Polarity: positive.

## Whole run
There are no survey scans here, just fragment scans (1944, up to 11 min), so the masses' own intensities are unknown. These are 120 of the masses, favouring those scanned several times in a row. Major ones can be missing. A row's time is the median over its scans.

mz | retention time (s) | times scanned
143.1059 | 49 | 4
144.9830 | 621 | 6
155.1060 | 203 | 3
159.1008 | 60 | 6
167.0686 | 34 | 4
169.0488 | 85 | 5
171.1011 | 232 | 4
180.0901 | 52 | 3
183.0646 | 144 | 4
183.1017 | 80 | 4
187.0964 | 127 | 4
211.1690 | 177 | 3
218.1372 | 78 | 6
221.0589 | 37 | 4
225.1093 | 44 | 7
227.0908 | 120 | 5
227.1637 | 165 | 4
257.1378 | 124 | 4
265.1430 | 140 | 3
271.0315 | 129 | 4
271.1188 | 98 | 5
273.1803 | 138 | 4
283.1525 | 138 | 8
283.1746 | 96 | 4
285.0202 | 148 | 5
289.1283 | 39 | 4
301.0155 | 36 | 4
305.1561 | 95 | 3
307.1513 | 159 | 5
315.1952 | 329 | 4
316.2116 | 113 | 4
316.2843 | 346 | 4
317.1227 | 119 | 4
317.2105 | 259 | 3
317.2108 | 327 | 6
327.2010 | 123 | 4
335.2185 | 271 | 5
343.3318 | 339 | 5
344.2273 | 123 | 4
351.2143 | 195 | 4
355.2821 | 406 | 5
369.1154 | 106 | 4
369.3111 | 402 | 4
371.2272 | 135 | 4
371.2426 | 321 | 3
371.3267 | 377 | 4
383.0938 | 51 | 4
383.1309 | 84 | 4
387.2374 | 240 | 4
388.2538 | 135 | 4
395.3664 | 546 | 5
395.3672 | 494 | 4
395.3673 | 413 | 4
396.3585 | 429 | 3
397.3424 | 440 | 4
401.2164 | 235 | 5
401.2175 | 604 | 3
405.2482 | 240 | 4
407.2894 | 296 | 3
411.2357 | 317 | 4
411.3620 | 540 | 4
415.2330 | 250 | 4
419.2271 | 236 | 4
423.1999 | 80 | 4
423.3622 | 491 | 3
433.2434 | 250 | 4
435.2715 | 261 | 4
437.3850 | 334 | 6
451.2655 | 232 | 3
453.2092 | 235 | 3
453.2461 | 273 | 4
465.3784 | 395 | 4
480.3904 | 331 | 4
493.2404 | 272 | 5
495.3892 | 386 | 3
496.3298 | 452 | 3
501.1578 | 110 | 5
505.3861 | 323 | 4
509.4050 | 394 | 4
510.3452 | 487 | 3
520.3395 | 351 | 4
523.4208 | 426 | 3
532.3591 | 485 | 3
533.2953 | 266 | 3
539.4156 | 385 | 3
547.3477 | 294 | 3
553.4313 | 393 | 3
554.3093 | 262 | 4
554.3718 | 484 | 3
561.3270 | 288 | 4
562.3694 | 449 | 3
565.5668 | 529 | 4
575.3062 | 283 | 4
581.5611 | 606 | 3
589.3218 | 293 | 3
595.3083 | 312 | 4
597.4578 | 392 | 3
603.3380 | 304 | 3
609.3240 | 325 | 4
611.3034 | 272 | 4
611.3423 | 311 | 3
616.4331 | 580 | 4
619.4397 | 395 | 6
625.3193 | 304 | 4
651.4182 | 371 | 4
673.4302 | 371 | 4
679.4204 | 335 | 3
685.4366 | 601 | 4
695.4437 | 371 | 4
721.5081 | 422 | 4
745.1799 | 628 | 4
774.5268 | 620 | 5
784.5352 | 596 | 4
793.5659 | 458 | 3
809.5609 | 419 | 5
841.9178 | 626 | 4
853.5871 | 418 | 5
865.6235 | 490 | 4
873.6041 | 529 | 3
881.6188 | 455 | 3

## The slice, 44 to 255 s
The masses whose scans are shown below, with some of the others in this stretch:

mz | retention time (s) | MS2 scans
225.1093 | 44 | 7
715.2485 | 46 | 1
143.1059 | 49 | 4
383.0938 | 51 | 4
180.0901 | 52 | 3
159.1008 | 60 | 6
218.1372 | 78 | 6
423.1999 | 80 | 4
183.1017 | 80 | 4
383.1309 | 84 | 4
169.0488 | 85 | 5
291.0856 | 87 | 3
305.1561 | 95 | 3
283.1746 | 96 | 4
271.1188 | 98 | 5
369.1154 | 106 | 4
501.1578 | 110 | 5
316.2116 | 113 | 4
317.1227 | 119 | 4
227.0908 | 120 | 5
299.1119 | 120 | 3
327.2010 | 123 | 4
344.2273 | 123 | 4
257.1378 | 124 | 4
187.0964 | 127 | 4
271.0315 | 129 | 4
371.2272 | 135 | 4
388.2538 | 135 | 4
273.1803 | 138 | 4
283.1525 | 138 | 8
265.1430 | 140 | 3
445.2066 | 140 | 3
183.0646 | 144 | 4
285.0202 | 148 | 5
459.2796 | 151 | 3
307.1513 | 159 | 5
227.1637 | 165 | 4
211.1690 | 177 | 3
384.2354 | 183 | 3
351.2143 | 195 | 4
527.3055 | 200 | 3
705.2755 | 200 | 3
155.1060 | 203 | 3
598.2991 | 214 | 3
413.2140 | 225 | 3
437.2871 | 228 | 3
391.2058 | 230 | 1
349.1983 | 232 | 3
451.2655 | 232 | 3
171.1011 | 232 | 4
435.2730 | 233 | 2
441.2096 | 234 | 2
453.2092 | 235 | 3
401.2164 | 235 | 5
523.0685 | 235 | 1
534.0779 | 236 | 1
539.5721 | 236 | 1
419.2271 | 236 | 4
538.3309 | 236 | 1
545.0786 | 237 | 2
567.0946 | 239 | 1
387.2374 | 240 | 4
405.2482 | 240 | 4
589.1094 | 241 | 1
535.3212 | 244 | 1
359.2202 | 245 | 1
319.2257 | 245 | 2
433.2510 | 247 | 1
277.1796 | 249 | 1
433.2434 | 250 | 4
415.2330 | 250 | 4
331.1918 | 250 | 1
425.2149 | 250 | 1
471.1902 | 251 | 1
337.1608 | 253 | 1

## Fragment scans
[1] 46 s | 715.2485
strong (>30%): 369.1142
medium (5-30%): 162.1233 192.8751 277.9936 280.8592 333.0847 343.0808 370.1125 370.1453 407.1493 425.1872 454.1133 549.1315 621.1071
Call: By mass alone: 162.1233 C6H16N3O2+.

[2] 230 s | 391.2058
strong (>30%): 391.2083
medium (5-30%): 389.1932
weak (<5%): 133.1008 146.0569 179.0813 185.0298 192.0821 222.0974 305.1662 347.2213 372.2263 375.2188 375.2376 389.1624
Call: By mass alone: 133.1008 C10H13+.

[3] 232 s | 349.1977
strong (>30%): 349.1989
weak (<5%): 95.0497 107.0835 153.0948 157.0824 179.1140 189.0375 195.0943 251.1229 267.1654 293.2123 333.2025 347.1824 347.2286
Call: Tentative composition C18H30NaO5+. A better scan would help confirm this.

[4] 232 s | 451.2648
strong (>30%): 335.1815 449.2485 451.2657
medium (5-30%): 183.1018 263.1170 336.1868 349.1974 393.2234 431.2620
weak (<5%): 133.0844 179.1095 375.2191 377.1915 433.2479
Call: Tentative composition C23H40NaO7+. A better scan would help confirm this.

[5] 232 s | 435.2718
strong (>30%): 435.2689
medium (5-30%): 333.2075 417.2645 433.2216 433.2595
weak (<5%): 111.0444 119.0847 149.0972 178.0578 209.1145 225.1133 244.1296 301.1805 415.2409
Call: Tentative composition C23H40NaO6+. A better scan would help confirm this.

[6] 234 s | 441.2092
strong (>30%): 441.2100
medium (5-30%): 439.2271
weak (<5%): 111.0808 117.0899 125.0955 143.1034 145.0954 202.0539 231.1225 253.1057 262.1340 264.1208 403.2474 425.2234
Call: Tentative composition C20H34NaO9+. This ion alone may not settle the call.

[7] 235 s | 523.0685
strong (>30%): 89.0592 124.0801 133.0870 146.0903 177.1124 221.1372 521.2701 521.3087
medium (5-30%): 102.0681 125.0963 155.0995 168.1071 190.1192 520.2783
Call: By mass alone: 89.0592 C4H9O2+. Commonly read as 89.0592 (polyethylene glycol unit), though other structures fit.

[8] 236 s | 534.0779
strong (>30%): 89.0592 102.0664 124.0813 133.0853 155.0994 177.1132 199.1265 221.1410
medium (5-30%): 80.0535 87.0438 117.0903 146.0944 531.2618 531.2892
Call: By mass alone: 133.0853 C6H13O3+, 117.0903 C6H13O2+, 89.0592 C4H9O2+, 87.0438 C4H7O2+. Commonly read as 133.0853 (polyethylene glycol unit), 89.0592 (polyethylene glycol unit), though other structures fit.

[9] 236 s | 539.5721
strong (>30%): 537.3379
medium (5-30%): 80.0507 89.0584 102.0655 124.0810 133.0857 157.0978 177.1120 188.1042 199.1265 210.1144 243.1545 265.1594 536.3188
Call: By mass alone: 133.0857 C6H13O3+, 102.0655 C3H8N3O+. Commonly read as 133.0857 (polyethylene glycol unit), though other structures fit.

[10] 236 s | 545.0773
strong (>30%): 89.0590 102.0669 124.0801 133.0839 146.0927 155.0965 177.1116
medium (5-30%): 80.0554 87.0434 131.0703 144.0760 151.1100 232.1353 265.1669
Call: By mass alone: 144.0760 C5H10N3O2+, 131.0703 C6H11O3+, 89.0590 C4H9O2+, 87.0434 C4H7O2+. Commonly read as 89.0590 (polyethylene glycol unit), though other structures fit.

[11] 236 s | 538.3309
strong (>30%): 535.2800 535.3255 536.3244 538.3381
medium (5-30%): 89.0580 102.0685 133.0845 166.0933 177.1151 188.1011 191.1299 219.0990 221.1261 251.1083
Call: Unassigned.

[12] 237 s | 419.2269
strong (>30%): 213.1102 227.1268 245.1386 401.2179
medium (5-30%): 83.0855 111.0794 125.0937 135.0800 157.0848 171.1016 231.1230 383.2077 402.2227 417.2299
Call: Tentative composition C21H31N4O5+. A better scan would help confirm this. Confidence 0.79.
Peak formulas, by exact mass:
83.0855: C6H11+
111.0794: C7H11O+
135.0800: C9H11O+
157.0848: C8H13O3+
171.1016: C9H15O3+
213.1102: C9H15N3O3+•
227.1268: C12H19O4+
231.1230: C12H15N4O+
245.1386: C13H17N4O+
383.2077: C21H27N4O3+
401.2179: C21H29N4O4+

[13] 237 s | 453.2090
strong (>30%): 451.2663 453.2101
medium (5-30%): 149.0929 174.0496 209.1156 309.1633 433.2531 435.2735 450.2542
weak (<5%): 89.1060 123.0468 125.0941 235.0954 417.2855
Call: Tentative composition C21H34NaO9+. This ion alone may not settle the call.

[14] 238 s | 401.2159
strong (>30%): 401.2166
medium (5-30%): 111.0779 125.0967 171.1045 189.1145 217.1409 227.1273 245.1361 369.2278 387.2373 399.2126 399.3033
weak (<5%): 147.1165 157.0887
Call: Tentative composition C20H33O8+. A better scan would help confirm this.

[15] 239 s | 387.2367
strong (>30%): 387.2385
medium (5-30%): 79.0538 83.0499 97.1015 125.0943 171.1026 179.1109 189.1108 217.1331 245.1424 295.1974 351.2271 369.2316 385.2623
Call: Tentative composition C20H35O7+. A better scan would help confirm this.

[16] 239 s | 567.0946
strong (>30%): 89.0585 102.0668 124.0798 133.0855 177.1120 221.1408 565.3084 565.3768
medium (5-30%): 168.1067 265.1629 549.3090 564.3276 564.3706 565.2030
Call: By mass alone: 133.0855 C6H13O3+. Commonly read as 133.0855 (polyethylene glycol unit), though other structures fit.

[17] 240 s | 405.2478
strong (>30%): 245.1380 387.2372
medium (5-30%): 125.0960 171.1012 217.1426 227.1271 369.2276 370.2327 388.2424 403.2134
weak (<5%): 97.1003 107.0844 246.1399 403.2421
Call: Tentative composition C20H37O8+.
Peak formulas, by exact mass:
97.1003: C7H13+
125.0960: C8H13O+
171.1012: C9H15O3+
217.1426: C11H21O4+
227.1271: C12H19O4+
245.1380: C12H21O5+
387.2372: C20H35O7+

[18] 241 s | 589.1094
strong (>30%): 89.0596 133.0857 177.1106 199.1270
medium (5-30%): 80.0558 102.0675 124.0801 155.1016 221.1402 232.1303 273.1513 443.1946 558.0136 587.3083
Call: By mass alone: 133.0857 C6H13O3+, 89.0596 C4H9O2+. Commonly read as 133.0857 (polyethylene glycol unit), 89.0596 (polyethylene glycol unit), though other structures fit.

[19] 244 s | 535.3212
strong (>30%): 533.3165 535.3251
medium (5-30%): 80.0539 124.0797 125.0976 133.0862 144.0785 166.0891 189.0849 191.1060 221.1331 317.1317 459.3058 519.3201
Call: Unknown.

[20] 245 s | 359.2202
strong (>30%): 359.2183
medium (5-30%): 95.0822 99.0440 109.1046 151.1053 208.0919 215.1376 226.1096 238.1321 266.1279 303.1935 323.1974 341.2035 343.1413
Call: Tentative composition C22H31O4+. A better scan would help confirm this.

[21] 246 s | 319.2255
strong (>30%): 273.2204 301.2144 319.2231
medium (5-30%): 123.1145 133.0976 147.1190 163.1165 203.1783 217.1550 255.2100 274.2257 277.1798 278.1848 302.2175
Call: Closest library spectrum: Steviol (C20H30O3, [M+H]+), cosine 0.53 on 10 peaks; too weak to name it. Tentative formulas, best first: C20H31O3+ 0.85. Assuming C20H31O3+: fragments: 301.2144 C20H29O2+, 273.2204 C19H29O+, 255.2100 C19H27+, 203.1783 C15H23+. Precursor loses H2O to 301.2144, CH2O2 to 273.2204.

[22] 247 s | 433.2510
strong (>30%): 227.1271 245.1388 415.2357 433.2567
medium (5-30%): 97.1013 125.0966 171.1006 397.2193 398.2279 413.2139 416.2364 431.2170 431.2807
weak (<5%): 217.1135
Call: By mass alone: 171.1006 C9H15O3+, 97.1013 C7H13+.

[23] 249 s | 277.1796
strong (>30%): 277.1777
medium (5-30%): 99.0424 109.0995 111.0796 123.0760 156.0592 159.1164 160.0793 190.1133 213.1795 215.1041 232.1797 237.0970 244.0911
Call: Tentative composition C17H25O3+.

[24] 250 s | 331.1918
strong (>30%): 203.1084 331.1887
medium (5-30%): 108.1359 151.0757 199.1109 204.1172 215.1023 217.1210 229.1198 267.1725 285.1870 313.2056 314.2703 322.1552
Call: Unassigned.

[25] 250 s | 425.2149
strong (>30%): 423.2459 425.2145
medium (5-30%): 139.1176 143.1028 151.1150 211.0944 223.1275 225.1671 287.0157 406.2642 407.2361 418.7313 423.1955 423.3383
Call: Not annotated.

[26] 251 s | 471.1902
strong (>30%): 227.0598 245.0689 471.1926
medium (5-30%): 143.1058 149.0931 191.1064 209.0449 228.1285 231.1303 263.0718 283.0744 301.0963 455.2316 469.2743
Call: By mass alone: 143.1058 C8H15O2+.

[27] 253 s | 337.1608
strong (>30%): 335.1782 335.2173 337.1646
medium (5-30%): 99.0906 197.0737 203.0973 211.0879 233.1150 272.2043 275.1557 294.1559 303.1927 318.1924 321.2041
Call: No annotation.

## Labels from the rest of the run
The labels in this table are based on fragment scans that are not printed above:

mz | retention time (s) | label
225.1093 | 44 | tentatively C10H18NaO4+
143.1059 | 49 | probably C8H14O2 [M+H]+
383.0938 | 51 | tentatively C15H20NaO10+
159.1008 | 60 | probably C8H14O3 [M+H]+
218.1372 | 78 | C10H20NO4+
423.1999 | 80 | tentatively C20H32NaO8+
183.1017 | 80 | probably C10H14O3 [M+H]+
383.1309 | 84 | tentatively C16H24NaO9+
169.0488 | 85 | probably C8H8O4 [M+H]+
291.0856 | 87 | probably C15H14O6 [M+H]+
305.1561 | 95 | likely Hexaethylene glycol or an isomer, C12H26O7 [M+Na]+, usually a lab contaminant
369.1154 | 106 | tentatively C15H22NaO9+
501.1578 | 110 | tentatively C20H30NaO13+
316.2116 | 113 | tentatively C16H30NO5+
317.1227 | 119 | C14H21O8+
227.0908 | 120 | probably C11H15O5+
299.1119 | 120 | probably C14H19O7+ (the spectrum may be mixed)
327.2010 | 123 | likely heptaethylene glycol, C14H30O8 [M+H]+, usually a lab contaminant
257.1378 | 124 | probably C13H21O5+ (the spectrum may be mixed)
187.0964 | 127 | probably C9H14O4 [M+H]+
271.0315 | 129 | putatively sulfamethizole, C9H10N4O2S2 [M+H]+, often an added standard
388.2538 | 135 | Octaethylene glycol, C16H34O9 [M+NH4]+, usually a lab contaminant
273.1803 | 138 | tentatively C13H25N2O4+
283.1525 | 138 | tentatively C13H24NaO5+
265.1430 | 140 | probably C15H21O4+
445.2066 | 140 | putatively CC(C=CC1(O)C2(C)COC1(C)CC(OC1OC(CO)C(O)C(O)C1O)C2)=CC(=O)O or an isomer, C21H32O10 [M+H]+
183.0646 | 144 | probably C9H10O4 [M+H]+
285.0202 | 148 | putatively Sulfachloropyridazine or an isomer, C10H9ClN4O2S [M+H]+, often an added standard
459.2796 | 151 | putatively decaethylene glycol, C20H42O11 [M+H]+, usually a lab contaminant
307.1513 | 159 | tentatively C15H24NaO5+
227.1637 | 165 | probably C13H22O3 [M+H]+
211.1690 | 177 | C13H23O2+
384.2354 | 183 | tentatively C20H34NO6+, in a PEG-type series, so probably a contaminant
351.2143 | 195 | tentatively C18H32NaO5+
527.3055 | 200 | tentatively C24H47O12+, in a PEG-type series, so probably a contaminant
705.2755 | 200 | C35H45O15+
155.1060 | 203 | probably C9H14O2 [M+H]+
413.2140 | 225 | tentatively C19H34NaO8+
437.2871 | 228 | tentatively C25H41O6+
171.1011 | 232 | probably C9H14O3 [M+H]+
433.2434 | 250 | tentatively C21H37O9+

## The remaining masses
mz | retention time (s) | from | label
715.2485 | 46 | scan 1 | unknown
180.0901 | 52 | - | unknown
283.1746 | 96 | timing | probably [M+H]+ of the molecule that gives 305.1561 (likely Hexaethylene glycol or an isomer), usually a lab contaminant
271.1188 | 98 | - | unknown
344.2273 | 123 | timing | probably [M+NH4]+ of the molecule that gives 327.2010 (likely heptaethylene glycol), usually a lab contaminant
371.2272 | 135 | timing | probably [M+H]+ of the molecule that gives 388.2538 (Octaethylene glycol), usually a lab contaminant
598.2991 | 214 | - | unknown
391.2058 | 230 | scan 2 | unknown
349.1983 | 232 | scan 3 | tentatively C18H30NaO5+
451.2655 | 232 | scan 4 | tentatively C23H40NaO7+
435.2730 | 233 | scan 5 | tentatively C23H40NaO6+
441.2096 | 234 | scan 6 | tentatively C20H34NaO9+
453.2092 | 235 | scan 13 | tentatively C21H34NaO9+
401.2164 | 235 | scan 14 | tentatively C20H33O8+
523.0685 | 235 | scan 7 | unknown
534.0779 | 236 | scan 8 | unknown
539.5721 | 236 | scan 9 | unknown
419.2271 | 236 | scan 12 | tentatively C21H31N4O5+
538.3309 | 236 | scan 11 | unknown
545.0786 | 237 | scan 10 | unknown
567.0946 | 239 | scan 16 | unknown
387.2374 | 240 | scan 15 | tentatively C20H35O7+
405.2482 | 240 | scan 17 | tentatively C20H37O8+
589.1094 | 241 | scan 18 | unknown
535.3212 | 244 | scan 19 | unknown
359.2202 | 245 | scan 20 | tentatively C22H31O4+
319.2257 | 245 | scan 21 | unknown
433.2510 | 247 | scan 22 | unknown
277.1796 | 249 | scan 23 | tentatively C17H25O3+
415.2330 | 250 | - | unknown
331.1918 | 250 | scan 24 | unknown
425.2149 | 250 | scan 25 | unknown
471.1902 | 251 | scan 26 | unknown
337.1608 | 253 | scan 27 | unknown

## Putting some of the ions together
- At 95 s, 2 masses probably come from one molecule, likely Hexaethylene glycol or an isomer (C12H26O7), usually a lab contaminant: 305.1561 [M+Na]+ and 283.1746 [M+H]+.
- At 123 s, 2 masses probably come from one molecule, likely heptaethylene glycol (C14H30O8), usually a lab contaminant: 327.2010 [M+H]+ and 344.2273 [M+NH4]+.
- At 135 s, 2 masses probably come from one molecule, Octaethylene glycol (C16H34O9), usually a lab contaminant: 388.2538 [M+NH4]+ and 371.2272 [M+H]+.